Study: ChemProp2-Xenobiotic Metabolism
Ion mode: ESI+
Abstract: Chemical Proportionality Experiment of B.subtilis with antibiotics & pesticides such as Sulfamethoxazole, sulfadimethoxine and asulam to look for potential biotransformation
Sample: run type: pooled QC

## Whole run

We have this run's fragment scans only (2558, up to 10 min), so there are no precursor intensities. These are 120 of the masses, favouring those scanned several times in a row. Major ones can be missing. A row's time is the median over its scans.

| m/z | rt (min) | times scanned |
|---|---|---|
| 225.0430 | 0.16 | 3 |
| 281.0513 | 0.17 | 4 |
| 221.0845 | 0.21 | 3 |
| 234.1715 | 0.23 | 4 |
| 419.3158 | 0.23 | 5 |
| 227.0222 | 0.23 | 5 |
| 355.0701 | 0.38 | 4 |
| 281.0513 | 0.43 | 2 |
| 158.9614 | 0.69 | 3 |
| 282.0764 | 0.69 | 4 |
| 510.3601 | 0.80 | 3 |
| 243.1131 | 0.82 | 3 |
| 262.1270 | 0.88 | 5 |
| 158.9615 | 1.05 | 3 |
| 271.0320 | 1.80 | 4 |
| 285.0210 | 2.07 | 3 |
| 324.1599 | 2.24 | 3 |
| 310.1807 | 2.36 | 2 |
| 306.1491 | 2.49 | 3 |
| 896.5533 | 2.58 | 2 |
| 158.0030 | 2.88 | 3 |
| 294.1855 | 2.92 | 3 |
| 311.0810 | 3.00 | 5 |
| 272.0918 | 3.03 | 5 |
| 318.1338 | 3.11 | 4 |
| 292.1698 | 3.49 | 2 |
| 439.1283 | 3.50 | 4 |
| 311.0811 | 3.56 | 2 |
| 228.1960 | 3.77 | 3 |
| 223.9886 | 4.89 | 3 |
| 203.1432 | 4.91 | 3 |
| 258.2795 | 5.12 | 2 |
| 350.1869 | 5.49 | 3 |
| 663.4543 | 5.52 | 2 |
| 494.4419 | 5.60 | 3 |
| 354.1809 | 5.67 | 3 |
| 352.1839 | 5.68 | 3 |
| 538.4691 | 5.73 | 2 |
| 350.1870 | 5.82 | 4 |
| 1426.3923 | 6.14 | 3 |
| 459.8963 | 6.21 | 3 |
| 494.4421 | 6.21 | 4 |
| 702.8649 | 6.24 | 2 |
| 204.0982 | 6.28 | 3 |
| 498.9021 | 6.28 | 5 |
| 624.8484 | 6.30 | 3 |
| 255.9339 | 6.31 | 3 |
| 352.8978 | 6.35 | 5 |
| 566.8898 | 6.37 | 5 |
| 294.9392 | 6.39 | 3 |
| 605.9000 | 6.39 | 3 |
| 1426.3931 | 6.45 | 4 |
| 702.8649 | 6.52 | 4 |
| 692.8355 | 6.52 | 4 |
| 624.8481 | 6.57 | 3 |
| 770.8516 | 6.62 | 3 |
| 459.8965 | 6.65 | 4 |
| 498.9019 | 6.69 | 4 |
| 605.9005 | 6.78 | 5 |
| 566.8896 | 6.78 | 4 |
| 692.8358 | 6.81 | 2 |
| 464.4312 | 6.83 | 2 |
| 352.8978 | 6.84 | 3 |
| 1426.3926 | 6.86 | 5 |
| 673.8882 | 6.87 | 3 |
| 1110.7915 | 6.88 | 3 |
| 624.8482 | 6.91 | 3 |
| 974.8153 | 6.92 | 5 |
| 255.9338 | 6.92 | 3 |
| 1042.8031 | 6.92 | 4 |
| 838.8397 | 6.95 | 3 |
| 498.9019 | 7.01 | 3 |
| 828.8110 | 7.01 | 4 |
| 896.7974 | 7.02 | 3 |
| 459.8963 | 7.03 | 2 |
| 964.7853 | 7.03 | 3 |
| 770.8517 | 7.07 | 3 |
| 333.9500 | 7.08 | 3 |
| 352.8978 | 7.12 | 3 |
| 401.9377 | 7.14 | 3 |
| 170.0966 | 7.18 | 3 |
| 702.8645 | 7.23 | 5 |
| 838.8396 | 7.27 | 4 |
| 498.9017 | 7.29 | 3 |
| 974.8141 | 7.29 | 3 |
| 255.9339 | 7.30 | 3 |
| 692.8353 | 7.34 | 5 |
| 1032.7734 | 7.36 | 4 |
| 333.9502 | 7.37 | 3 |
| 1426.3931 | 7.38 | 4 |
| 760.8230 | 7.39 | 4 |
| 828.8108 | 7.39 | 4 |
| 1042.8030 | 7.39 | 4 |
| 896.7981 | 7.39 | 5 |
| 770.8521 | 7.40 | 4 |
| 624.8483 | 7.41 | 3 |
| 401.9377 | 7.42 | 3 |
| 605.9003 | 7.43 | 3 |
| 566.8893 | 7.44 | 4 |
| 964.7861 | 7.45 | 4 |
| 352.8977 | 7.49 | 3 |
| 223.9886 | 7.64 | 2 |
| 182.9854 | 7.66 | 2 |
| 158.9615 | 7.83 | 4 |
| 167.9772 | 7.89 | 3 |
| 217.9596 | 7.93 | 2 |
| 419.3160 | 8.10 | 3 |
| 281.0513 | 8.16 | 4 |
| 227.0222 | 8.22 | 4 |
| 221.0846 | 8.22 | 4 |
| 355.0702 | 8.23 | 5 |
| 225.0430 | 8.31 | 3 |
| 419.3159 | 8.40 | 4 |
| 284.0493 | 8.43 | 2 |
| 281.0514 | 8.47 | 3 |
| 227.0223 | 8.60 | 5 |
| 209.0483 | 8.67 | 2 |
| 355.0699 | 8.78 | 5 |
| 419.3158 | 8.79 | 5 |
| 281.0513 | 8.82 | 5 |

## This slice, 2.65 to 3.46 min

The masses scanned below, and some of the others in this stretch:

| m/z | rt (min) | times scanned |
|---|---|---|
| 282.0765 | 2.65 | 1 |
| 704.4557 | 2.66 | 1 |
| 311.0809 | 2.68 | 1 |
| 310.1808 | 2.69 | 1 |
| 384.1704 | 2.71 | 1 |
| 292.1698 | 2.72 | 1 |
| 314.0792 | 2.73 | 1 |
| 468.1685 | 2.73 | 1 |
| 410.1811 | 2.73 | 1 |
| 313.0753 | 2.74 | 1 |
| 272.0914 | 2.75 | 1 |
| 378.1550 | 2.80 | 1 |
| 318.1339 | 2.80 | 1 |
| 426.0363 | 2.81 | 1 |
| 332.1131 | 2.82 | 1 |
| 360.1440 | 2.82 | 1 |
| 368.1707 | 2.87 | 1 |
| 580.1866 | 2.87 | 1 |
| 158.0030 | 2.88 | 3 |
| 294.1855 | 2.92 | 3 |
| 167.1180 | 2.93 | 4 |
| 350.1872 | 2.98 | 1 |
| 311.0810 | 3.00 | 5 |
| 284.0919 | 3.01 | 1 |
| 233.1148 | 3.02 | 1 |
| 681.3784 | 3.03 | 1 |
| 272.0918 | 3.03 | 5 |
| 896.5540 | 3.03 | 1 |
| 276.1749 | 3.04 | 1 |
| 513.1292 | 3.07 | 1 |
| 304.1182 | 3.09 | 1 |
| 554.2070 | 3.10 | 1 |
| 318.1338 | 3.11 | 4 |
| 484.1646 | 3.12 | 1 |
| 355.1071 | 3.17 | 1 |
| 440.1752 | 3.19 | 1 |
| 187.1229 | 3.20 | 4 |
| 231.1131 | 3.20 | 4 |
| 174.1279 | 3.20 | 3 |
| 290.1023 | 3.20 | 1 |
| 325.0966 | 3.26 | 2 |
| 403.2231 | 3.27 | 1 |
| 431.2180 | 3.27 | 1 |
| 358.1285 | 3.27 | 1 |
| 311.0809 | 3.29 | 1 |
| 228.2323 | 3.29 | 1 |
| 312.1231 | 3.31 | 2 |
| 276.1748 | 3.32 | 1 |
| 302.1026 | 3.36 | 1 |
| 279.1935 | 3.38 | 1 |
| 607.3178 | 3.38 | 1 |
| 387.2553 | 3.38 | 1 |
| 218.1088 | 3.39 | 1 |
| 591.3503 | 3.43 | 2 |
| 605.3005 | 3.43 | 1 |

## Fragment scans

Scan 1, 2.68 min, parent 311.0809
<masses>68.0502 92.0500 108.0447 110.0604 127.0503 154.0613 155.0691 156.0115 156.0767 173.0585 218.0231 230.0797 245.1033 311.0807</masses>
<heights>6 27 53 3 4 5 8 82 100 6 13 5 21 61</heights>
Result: [M+H]+ of Sulfadimethoxine (C12H14N4O4S); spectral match. COc1cc(NS(=O)(=O)c2ccc(N)cc2)nc(OC)n1 Could also be Sulfadoxine (COc1ncnc(NS(=O)(=O)c2ccc(N)cc2)c1OC). Belongs to Benzenoids / Benzene and substituted derivatives.
Assigned peaks: m/z 68.0502 C4H6N+ | m/z 92.0500 C6H6N+ | m/z 108.0447 C6H6NO+ | m/z 110.0604 C6H8NO+ | m/z 127.0503 C5H7N2O2+ | m/z 154.0613 C6H8N3O2+ | m/z 156.0115 C6H6NO2S+ | m/z 156.0767 C6H10N3O2+ | m/z 218.0231 C6H8N3O4S+ (C6H7N lost) | m/z 245.1033 C12H13N4O2+ (H2O2S lost) | m/z 311.0807 precursor

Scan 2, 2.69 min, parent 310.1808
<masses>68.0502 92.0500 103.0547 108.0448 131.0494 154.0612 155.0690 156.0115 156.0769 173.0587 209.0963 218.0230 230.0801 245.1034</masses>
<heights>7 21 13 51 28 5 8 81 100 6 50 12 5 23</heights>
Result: Ion formula probably C20H24NO2+. Another ion of the same compound would help confirm this. Much of the strong signal is not assigned to this ion.

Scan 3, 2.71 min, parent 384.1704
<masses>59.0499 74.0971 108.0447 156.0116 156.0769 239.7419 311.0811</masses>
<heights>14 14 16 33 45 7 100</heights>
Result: Low-mass fragments fit 156.0769 C6H10N3O2+, 108.0447 C6H6NO+. Formula candidates: C16H26N5O4S+, score 0.26. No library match.

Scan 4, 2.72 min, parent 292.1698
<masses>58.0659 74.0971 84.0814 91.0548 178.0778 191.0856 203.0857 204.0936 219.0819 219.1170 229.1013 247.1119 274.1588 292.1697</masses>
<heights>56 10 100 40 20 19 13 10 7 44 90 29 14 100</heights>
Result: C20H22NO+; most likely C20H21NO as [M+H]+. No structure assigned. Confidence 0.92. Likely class: Dibenzocycloheptenes.
Possible structures for C20H21NO [M+H]+ (probability): CN(C)CCC=C1c2ccccc2C2OC2c2ccccc21: 0.24 | CN(C)CCC=C1c2ccccc2CC(=O)c2ccccc21 (in silico): 0.14 | not listed: 0.62
Assigned peaks: m/z 58.0659 C3H8N+ | m/z 74.0971 C4H12N+ | m/z 84.0814 C5H10N+ | m/z 91.0548 C7H7+ | m/z 178.0778 C14H10+• | m/z 191.0856 C15H11+ | m/z 203.0857 C16H11+ (C4H11NO lost) | m/z 204.0936 C16H12+• | m/z 219.0819 C16H11O+ (C4H11N lost) | m/z 219.1170 C17H15+ (C3H7NO lost) | m/z 229.1013 C18H13+ | m/z 247.1119 C18H15O+ (C2H7N lost) | m/z 274.1588 C20H20N+ (H2O lost) | m/z 292.1697 precursor

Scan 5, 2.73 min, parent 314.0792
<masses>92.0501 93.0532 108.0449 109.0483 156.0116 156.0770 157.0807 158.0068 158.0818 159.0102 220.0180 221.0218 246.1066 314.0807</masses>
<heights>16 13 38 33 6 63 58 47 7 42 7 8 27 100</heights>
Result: Low-mass fragments fit 156.0770 C6H10N3O2+, 108.0449 C6H6NO+, 92.0501 C6H6N+. No confident formula. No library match.

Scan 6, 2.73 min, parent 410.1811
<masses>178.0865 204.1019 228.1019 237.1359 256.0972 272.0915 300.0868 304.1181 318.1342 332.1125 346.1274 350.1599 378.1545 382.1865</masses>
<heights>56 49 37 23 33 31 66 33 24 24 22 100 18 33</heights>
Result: C20H28NO8+; most likely C20H27NO8 as [M+H]+. No structure assigned. Confidence 0.84.
Assigned peaks: m/z 178.0865 C10H12NO2+ | m/z 204.1019 C12H14NO2+ | m/z 228.1019 C14H14NO2+ | m/z 237.1359 C13H19NO3+• | m/z 304.1181 C16H18NO5+ | m/z 318.1342 C17H20NO5+ (C3H8O3 lost) | m/z 350.1599 C18H24NO6+ (C2H4O2 lost) | m/z 378.1545 C19H24NO7+ (CH4O lost) | m/z 382.1865 C19H28NO7+ (CO lost)

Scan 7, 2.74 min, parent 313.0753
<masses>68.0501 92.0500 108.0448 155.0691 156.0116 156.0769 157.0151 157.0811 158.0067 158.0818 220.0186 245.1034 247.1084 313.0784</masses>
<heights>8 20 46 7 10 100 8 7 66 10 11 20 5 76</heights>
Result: Formula candidates: C15H13N4O2S+, score 0.56. If right, neutral C15H12N4O2S, [M+H]+. Under C15H13N4O2S+: peaks explained: 220.0186 C9H6N3O2S+, 156.0116 C6H6NO2S+, 108.0448 C6H6NO+, 92.0500 C6H6N+, 68.0501 C4H6N+. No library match.

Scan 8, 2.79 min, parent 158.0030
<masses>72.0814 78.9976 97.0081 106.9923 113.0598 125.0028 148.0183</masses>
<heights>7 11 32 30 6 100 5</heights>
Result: No confident formula. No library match.

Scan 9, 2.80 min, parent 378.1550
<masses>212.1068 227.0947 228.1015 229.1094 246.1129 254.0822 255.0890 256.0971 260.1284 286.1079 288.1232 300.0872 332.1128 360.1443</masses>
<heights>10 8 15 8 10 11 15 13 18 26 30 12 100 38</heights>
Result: Composition C19H24NO7+; not identified further. Confidence 0.99.
Assigned peaks: m/z 212.1068 C14H14NO+ | m/z 228.1015 C14H14NO2+ | m/z 246.1129 C14H16NO3+ | m/z 255.0890 C15H13NO3+• | m/z 256.0971 C15H14NO3+ | m/z 260.1284 C15H18NO3+ | m/z 286.1079 C16H16NO4+ (C3H8O3 lost) | m/z 288.1232 C16H18NO4+ (C3H6O3 lost) | m/z 300.0872 C16H14NO5+ | m/z 332.1128 C17H18NO6+ (C2H6O lost) | m/z 360.1443 C19H22NO6+ (H2O lost)

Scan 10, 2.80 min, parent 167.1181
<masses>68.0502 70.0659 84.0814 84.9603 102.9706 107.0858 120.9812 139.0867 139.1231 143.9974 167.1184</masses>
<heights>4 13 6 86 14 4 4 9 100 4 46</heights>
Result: Ion formula probably C9H15N2O+. Confidence 0.77.
Assigned peaks: m/z 70.0659 C4H8N+ (C5H7NO lost) | m/z 84.0814 C5H10N+ (C4H5NO lost) | m/z 107.0858 C8H11+ (CH4N2O lost) | m/z 139.0867 C7H11N2O+ (C2H4 lost) | m/z 139.1231 C8H15N2+ (CO lost) | m/z 167.1184 precursor

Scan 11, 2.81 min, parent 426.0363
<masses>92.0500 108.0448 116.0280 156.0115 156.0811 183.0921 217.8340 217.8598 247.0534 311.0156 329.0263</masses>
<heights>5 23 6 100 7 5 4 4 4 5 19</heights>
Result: C15H16N5O4S3+; most likely C15H15N5O4S3 as [M+H]+. No structure assigned. Confidence 0.99. Likely class: Benzene and substituted derivatives.
Possible structures for C15H15N5O4S3 [M+H]+ (probability): Cc1nnc(NS(=O)(=O)c2ccc(NS(=O)(=O)c3ccc(N)cc3)cc2)s1 (in silico): 0.22 | not listed: 0.78
Assigned peaks: m/z 92.0500 C6H6N+ | m/z 108.0448 C6H6NO+ | m/z 116.0280 C3H6N3S+ | m/z 156.0115 C6H6NO2S+ | m/z 156.0811 C11H10N+ | m/z 247.0534 C12H11N2O2S+ | m/z 311.0156 C12H11N2O4S2+ | m/z 329.0263 C10H11N5O4S2+•

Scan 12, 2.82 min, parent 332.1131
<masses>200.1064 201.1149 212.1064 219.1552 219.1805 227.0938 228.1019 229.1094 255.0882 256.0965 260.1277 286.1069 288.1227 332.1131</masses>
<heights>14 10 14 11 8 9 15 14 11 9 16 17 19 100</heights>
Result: Composition C17H18NO6+; not identified further.

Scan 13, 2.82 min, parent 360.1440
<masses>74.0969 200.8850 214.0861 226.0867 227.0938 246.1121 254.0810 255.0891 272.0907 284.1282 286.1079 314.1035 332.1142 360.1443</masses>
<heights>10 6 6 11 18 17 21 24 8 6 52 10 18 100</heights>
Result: Ion formula probably C19H22NO6+. Confidence 0.70.
Possible structures for C19H21NO6 [M+H]+ (probability): CCOC(=O)C1=C2c3cc(OC)c(OC)cc3CC(C)(C)N2C(=O)C1=O: 0.34 | not listed: 0.66
Assigned peaks: m/z 74.0969 C4H12N+ | m/z 214.0861 C13H12NO2+ | m/z 226.0867 C14H12NO2+ | m/z 227.0938 C14H13NO2+• | m/z 246.1121 C14H16NO3+ | m/z 254.0810 C15H12NO3+ | m/z 255.0891 C15H13NO3+• | m/z 284.1282 C17H18NO3+ (C2H4O3 lost) | m/z 286.1079 C16H16NO4+ (C3H6O2 lost) | m/z 314.1035 C17H16NO5+ (C2H6O lost) | m/z 332.1142 C17H18NO6+ (C2H4 lost) | m/z 360.1443 precursor

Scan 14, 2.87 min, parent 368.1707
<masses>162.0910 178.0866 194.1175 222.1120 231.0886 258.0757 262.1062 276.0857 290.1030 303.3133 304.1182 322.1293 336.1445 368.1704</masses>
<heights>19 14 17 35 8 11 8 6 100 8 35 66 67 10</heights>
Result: C18H26NO7+; most likely C18H25NO7 as [M+H]+. No structure assigned. Confidence 0.77.
Assigned peaks: m/z 162.0910 C10H12NO+ | m/z 178.0866 C10H12NO2+ | m/z 194.1175 C11H16NO2+ | m/z 222.1120 C12H16NO3+ | m/z 290.1030 C15H16NO5+ | m/z 304.1182 C16H18NO5+ | m/z 322.1293 C16H20NO6+ (C2H6O lost) | m/z 336.1445 C17H22NO6+ (CH4O lost) | m/z 368.1704 precursor

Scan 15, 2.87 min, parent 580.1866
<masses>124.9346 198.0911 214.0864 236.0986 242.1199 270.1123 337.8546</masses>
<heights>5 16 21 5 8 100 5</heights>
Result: No confident formula. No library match.

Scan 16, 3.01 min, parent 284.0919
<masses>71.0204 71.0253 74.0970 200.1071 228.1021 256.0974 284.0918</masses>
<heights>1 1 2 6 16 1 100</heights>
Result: Ion formula probably C16H14NO4+. Confidence 0.56.
Assigned peaks: m/z 200.1071 C13H14NO+ (C3O3 lost) | m/z 228.1021 C14H14NO2+ (C2O2 lost) | m/z 256.0974 C15H14NO3+ (CO lost) | m/z 284.0918 precursor

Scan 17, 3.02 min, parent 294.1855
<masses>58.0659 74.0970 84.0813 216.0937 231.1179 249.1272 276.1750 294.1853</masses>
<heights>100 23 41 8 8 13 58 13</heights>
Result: Tentatively E-10-Hydroxyamitriptyline, CN(C)CCC=C1c2ccccc2CC(O)c2ccccc21 (C20H23NO, [M+H]+). Confidence 0.68.
Possible structures for C20H23NO [M+H]+ (probability): E-10-Hydroxyamitriptyline, CN(C)CCC=C1c2ccccc2CC(O)c2ccccc21: 0.68 | CN(C)CCCC1(O)c2ccccc2C=Cc2ccccc21: 0.07 | not listed: 0.25
Assigned peaks: m/z 58.0659 C3H8N+ | m/z 74.0970 C4H12N+ | m/z 84.0813 C5H10N+ | m/z 231.1179 C18H15+ | m/z 249.1272 C18H17O+ (C2H7N lost) | m/z 276.1750 C20H22N+ (H2O lost) | m/z 294.1853 precursor

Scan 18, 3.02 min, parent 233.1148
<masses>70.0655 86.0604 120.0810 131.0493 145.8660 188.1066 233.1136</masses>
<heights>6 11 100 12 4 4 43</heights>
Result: Low-mass fragments fit 86.0604 C4H8NO+, 70.0655 C4H8N+. No confident formula. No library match.

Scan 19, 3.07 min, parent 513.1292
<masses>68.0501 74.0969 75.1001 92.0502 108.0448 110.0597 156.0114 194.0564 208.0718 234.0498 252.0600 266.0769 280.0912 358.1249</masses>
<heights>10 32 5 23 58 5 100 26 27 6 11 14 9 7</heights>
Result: Low-mass fragments fit 108.0448 C6H6NO+, 74.0969 C4H12N+, 68.0501 C4H6N+. No confident formula. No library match.

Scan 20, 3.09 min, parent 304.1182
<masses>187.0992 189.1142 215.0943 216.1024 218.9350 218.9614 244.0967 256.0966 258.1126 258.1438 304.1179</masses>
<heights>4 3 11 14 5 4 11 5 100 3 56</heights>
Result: C16H18NO5+; most likely C16H17NO5 as [M+H]+. No structure assigned. Confidence 0.89.
Assigned peaks: m/z 215.0943 C13H13NO2+• | m/z 216.1024 C13H14NO2+ (C3H4O3 lost) | m/z 244.0967 C14H14NO3+ (C2H4O2 lost) | m/z 256.0966 C15H14NO3+ (CH4O2 lost) | m/z 258.1126 C15H16NO3+ (CH2O2 lost) | m/z 304.1179 precursor

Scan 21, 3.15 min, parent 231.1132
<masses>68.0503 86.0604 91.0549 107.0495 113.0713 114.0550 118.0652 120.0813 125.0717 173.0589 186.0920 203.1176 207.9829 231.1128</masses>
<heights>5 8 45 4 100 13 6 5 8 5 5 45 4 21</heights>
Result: C13H15N2O2+; most likely C13H14N2O2 as [M+H]+. No structure assigned. Confidence 0.71.
Assigned peaks: m/z 68.0503 C4H6N+ | m/z 86.0604 C4H8NO+ | m/z 91.0549 C7H7+ | m/z 107.0495 C7H7O+ | m/z 113.0713 C5H9N2O+ | m/z 114.0550 C5H8NO2+ | m/z 118.0652 C8H8N+ | m/z 120.0813 C8H10N+ | m/z 125.0717 C6H9N2O+ | m/z 186.0920 C12H12NO+ (CH3NO lost) | m/z 203.1176 C12H15N2O+ (CO lost) | m/z 231.1128 precursor

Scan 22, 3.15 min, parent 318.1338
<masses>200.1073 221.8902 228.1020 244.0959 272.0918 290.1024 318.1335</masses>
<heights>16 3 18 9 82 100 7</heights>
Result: C17H20NO5+; most likely C17H19NO5 as [M+H]+. No structure assigned. Confidence 0.86.
Assigned peaks: m/z 200.1073 C13H14NO+ | m/z 228.1020 C14H14NO2+ (C3H6O3 lost) | m/z 272.0918 C15H14NO4+ (C2H6O lost) | m/z 290.1024 C15H16NO5+ (C2H4 lost) | m/z 318.1335 precursor

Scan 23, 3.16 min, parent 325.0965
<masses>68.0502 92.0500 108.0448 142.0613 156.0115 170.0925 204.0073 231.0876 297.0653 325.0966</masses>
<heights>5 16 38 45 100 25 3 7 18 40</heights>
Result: Level 3: related to the [M+H]+ ion of sulfacytine, CCn1ccc(NS(=O)(=O)c2ccc(N)cc2)nc1=O, with +CH2O (+30.0106 Da). 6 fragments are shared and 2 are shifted. So [M+H]+ of C13H16N4O4S. Treat the relationship as a lead only.
Assigned peaks: m/z 68.0502 C4H6N+ | m/z 92.0500 C6H6N+ | m/z 108.0448 C6H6NO+ | m/z 142.0613 C5H8N3O2+ | m/z 156.0115 C6H6NO2S+ | m/z 170.0925 C7H12N3O2+ | m/z 325.0966 precursor

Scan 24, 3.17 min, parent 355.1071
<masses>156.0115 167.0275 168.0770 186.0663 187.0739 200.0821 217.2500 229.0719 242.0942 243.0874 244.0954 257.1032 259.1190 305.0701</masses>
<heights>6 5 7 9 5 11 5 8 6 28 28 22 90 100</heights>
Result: C14H19N4O5S+; most likely C14H18N4O5S as [M+H]+. No structure assigned. Confidence 0.95.
Assigned peaks: m/z 156.0115 C6H6NO2S+ | m/z 167.0275 C7H7N2OS+ | m/z 168.0770 C7H10N3O2+ | m/z 186.0663 C10H8N3O+ | m/z 200.0821 C11H10N3O+ | m/z 229.0719 C11H9N4O2+ | m/z 243.0874 C12H11N4O2+ | m/z 244.0954 C12H12N4O2+• | m/z 257.1032 C13H13N4O2+ | m/z 259.1190 C13H15N4O2+ (CH4O3S lost) | m/z 305.0701 C13H13N4O3S+

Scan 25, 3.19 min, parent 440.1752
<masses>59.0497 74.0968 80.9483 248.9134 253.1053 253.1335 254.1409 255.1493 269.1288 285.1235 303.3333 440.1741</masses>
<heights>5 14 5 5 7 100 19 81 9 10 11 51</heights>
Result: Low-mass fragments fit 74.0968 C4H12N+. No confident formula. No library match.

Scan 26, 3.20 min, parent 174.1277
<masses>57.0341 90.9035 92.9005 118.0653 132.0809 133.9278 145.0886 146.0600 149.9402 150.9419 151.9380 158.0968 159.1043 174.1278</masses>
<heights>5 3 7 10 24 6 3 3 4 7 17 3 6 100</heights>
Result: Likely 2,2,4-Trimethyl-1,2-dihydroquinoline, CC1=CC(C)(C)Nc2ccccc21 (C12H15N, [M+H]+).

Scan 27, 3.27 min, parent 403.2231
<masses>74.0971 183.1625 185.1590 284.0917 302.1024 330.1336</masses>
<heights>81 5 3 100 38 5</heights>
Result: Ion formula probably C22H31N2O5+. Confidence 0.59.
Assigned peaks: m/z 74.0971 C4H12N+ | m/z 302.1024 C16H16NO5+ | m/z 330.1336 C18H20NO5+ (C4H11N lost)

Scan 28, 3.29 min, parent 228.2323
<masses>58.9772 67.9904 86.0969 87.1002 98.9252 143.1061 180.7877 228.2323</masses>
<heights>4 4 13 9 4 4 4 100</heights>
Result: C14H30NO+; most likely C14H29NO as [M+H]+. No structure assigned.

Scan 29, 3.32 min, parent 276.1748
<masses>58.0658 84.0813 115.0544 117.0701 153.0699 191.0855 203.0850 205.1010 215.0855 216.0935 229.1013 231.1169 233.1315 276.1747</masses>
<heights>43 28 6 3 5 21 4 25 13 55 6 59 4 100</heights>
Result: [M+H]+ of C20H21N; probably cyclobenzaprine, CN(C)CCC=C1c2ccccc2C=Cc2ccccc21 or a near isomer. Confidence 0.80. Likely class: Dibenzocycloheptenes.
Possible structures for C20H21N [M+H]+ (probability): cyclobenzaprine, CN(C)CCC=C1c2ccccc2C=Cc2ccccc21: 0.43 | not listed: 0.57
Assigned peaks: m/z 58.0658 C3H8N+ | m/z 84.0813 C5H10N+ | m/z 115.0544 C9H7+ | m/z 117.0701 C9H9+ | m/z 153.0699 C12H9+ | m/z 191.0855 C15H11+ (C5H11N lost) | m/z 205.1010 C16H13+ (C4H9N lost) | m/z 216.0935 C17H12+• | m/z 231.1169 C18H15+ (C2H7N lost) | m/z 276.1747 precursor

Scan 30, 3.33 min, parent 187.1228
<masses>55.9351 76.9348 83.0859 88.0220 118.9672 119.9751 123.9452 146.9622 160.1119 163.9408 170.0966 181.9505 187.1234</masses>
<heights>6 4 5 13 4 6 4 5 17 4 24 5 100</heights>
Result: Ion formula probably C12H15N2+.

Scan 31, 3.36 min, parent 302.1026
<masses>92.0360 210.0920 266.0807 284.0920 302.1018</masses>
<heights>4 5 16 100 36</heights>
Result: C16H16NO5+; most likely C16H15NO5 as [M+H]+. No structure assigned. Confidence 0.87.
Assigned peaks: m/z 210.0920 C14H12NO+ (C2H4O4 lost) | m/z 284.0920 C16H14NO4+ (H2O lost) | m/z 302.1018 precursor

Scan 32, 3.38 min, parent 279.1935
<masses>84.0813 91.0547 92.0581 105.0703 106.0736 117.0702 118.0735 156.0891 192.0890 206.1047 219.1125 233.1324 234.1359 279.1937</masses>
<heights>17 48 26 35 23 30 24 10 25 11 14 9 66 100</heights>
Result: Ion formula probably C20H24N+. What was isolated is the M+1 isotope of that ion.

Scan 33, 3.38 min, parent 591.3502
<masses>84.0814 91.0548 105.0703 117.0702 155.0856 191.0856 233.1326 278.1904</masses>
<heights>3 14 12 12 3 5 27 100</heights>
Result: Low-mass fragments fit 117.0702 C9H9+, 105.0703 C8H9+, 91.0548 C7H7+. No confident formula. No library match.

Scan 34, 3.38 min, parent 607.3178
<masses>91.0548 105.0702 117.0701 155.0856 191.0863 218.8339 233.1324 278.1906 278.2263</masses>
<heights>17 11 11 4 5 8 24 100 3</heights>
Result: Low-mass fragments fit 117.0701 C9H9+, 105.0702 C8H9+, 91.0548 C7H7+. Commonly read as 91.0548 (benzyl or tropylium), though other structures fit. Formula candidates: C38H43N2O5+, score 0.16. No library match.

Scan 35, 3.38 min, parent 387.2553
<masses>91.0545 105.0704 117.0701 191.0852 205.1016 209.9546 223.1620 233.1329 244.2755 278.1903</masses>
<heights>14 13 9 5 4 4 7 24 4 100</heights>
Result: Low-mass fragments fit 117.0701 C9H9+, 105.0704 C8H9+, 91.0545 C7H7+. No confident formula. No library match.

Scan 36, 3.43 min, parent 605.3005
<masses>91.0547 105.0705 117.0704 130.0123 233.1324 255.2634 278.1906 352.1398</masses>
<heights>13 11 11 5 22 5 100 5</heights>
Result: Low-mass fragments fit 117.0704 C9H9+, 105.0705 C8H9+, 91.0547 C7H7+. Formula candidates: C30H45N4O7S+, score 0.13. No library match.

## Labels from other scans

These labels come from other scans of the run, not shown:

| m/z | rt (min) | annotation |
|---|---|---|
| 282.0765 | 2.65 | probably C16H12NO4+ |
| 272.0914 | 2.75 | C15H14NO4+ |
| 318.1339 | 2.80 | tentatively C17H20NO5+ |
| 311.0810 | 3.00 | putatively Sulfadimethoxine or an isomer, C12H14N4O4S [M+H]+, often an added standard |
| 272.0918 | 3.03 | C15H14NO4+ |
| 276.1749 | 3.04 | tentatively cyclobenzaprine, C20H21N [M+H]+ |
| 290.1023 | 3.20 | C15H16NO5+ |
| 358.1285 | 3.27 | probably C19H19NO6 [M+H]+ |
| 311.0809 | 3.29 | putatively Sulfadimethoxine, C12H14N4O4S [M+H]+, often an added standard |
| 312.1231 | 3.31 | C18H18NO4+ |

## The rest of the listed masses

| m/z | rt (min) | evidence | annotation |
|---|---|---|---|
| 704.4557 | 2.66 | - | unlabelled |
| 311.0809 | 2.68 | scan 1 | putatively Sulfadimethoxine or an isomer, C12H14N4O4S [M+H]+, often an added standard |
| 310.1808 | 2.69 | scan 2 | tentatively C20H24NO2+ (the spectrum may be mixed) |
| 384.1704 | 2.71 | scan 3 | unlabelled |
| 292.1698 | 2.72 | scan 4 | probably C20H21NO [M+H]+ |
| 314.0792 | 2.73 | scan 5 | unlabelled |
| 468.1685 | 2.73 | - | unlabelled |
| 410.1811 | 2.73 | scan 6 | probably C20H27NO8 [M+H]+ |
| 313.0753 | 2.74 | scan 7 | unlabelled |
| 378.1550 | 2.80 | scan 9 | C19H24NO7+ |
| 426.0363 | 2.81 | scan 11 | probably C15H15N5O4S3 [M+H]+ |
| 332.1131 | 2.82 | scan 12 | probably C17H18NO6+ |
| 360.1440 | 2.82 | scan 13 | tentatively C19H22NO6+ |
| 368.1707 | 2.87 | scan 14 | probably C18H25NO7 [M+H]+ |
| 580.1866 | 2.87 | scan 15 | unlabelled |
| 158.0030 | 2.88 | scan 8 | unlabelled |
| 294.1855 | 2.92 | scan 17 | tentatively E-10-Hydroxyamitriptyline, C20H23NO [M+H]+ |
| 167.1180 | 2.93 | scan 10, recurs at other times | tentatively C9H15N2O+ (perhaps background, or a peak's tail) |
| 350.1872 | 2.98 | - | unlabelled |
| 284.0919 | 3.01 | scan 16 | tentatively C16H14NO4+ |
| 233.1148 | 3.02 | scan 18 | unlabelled |
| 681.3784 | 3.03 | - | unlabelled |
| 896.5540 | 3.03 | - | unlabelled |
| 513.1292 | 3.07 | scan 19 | unlabelled |
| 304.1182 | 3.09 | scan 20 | probably C16H17NO5 [M+H]+ |
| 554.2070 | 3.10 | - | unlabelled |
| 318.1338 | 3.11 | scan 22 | probably C17H19NO5 [M+H]+ |
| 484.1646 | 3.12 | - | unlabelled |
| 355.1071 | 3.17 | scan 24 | probably C14H18N4O5S [M+H]+ |
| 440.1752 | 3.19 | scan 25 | unlabelled |
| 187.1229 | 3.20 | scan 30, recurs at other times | tentatively C12H15N2+ (perhaps background, or a peak's tail) |
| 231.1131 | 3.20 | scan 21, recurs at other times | probably C13H14N2O2 [M+H]+ (perhaps background, or a peak's tail) |
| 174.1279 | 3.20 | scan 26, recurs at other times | likely 2,2,4-Trimethyl-1,2-dihydroquinoline, C12H15N [M+H]+, usually a lab contaminant (perhaps background, or a peak's tail) |
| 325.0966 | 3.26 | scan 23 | probably C13H16N4O4S [M+H]+ |
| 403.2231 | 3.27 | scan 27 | tentatively C22H31N2O5+ |
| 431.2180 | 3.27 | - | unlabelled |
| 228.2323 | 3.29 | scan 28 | probably C14H29NO [M+H]+ |
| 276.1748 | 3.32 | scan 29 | likely cyclobenzaprine or an isomer, C20H21N [M+H]+ |
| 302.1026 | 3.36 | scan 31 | probably C16H15NO5 [M+H]+ |
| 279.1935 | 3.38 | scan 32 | perhaps an isotope peak of C20H24N+ |
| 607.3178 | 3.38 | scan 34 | unlabelled |
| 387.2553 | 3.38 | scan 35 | unlabelled |
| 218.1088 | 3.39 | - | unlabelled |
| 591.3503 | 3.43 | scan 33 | unlabelled |
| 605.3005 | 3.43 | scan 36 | unlabelled |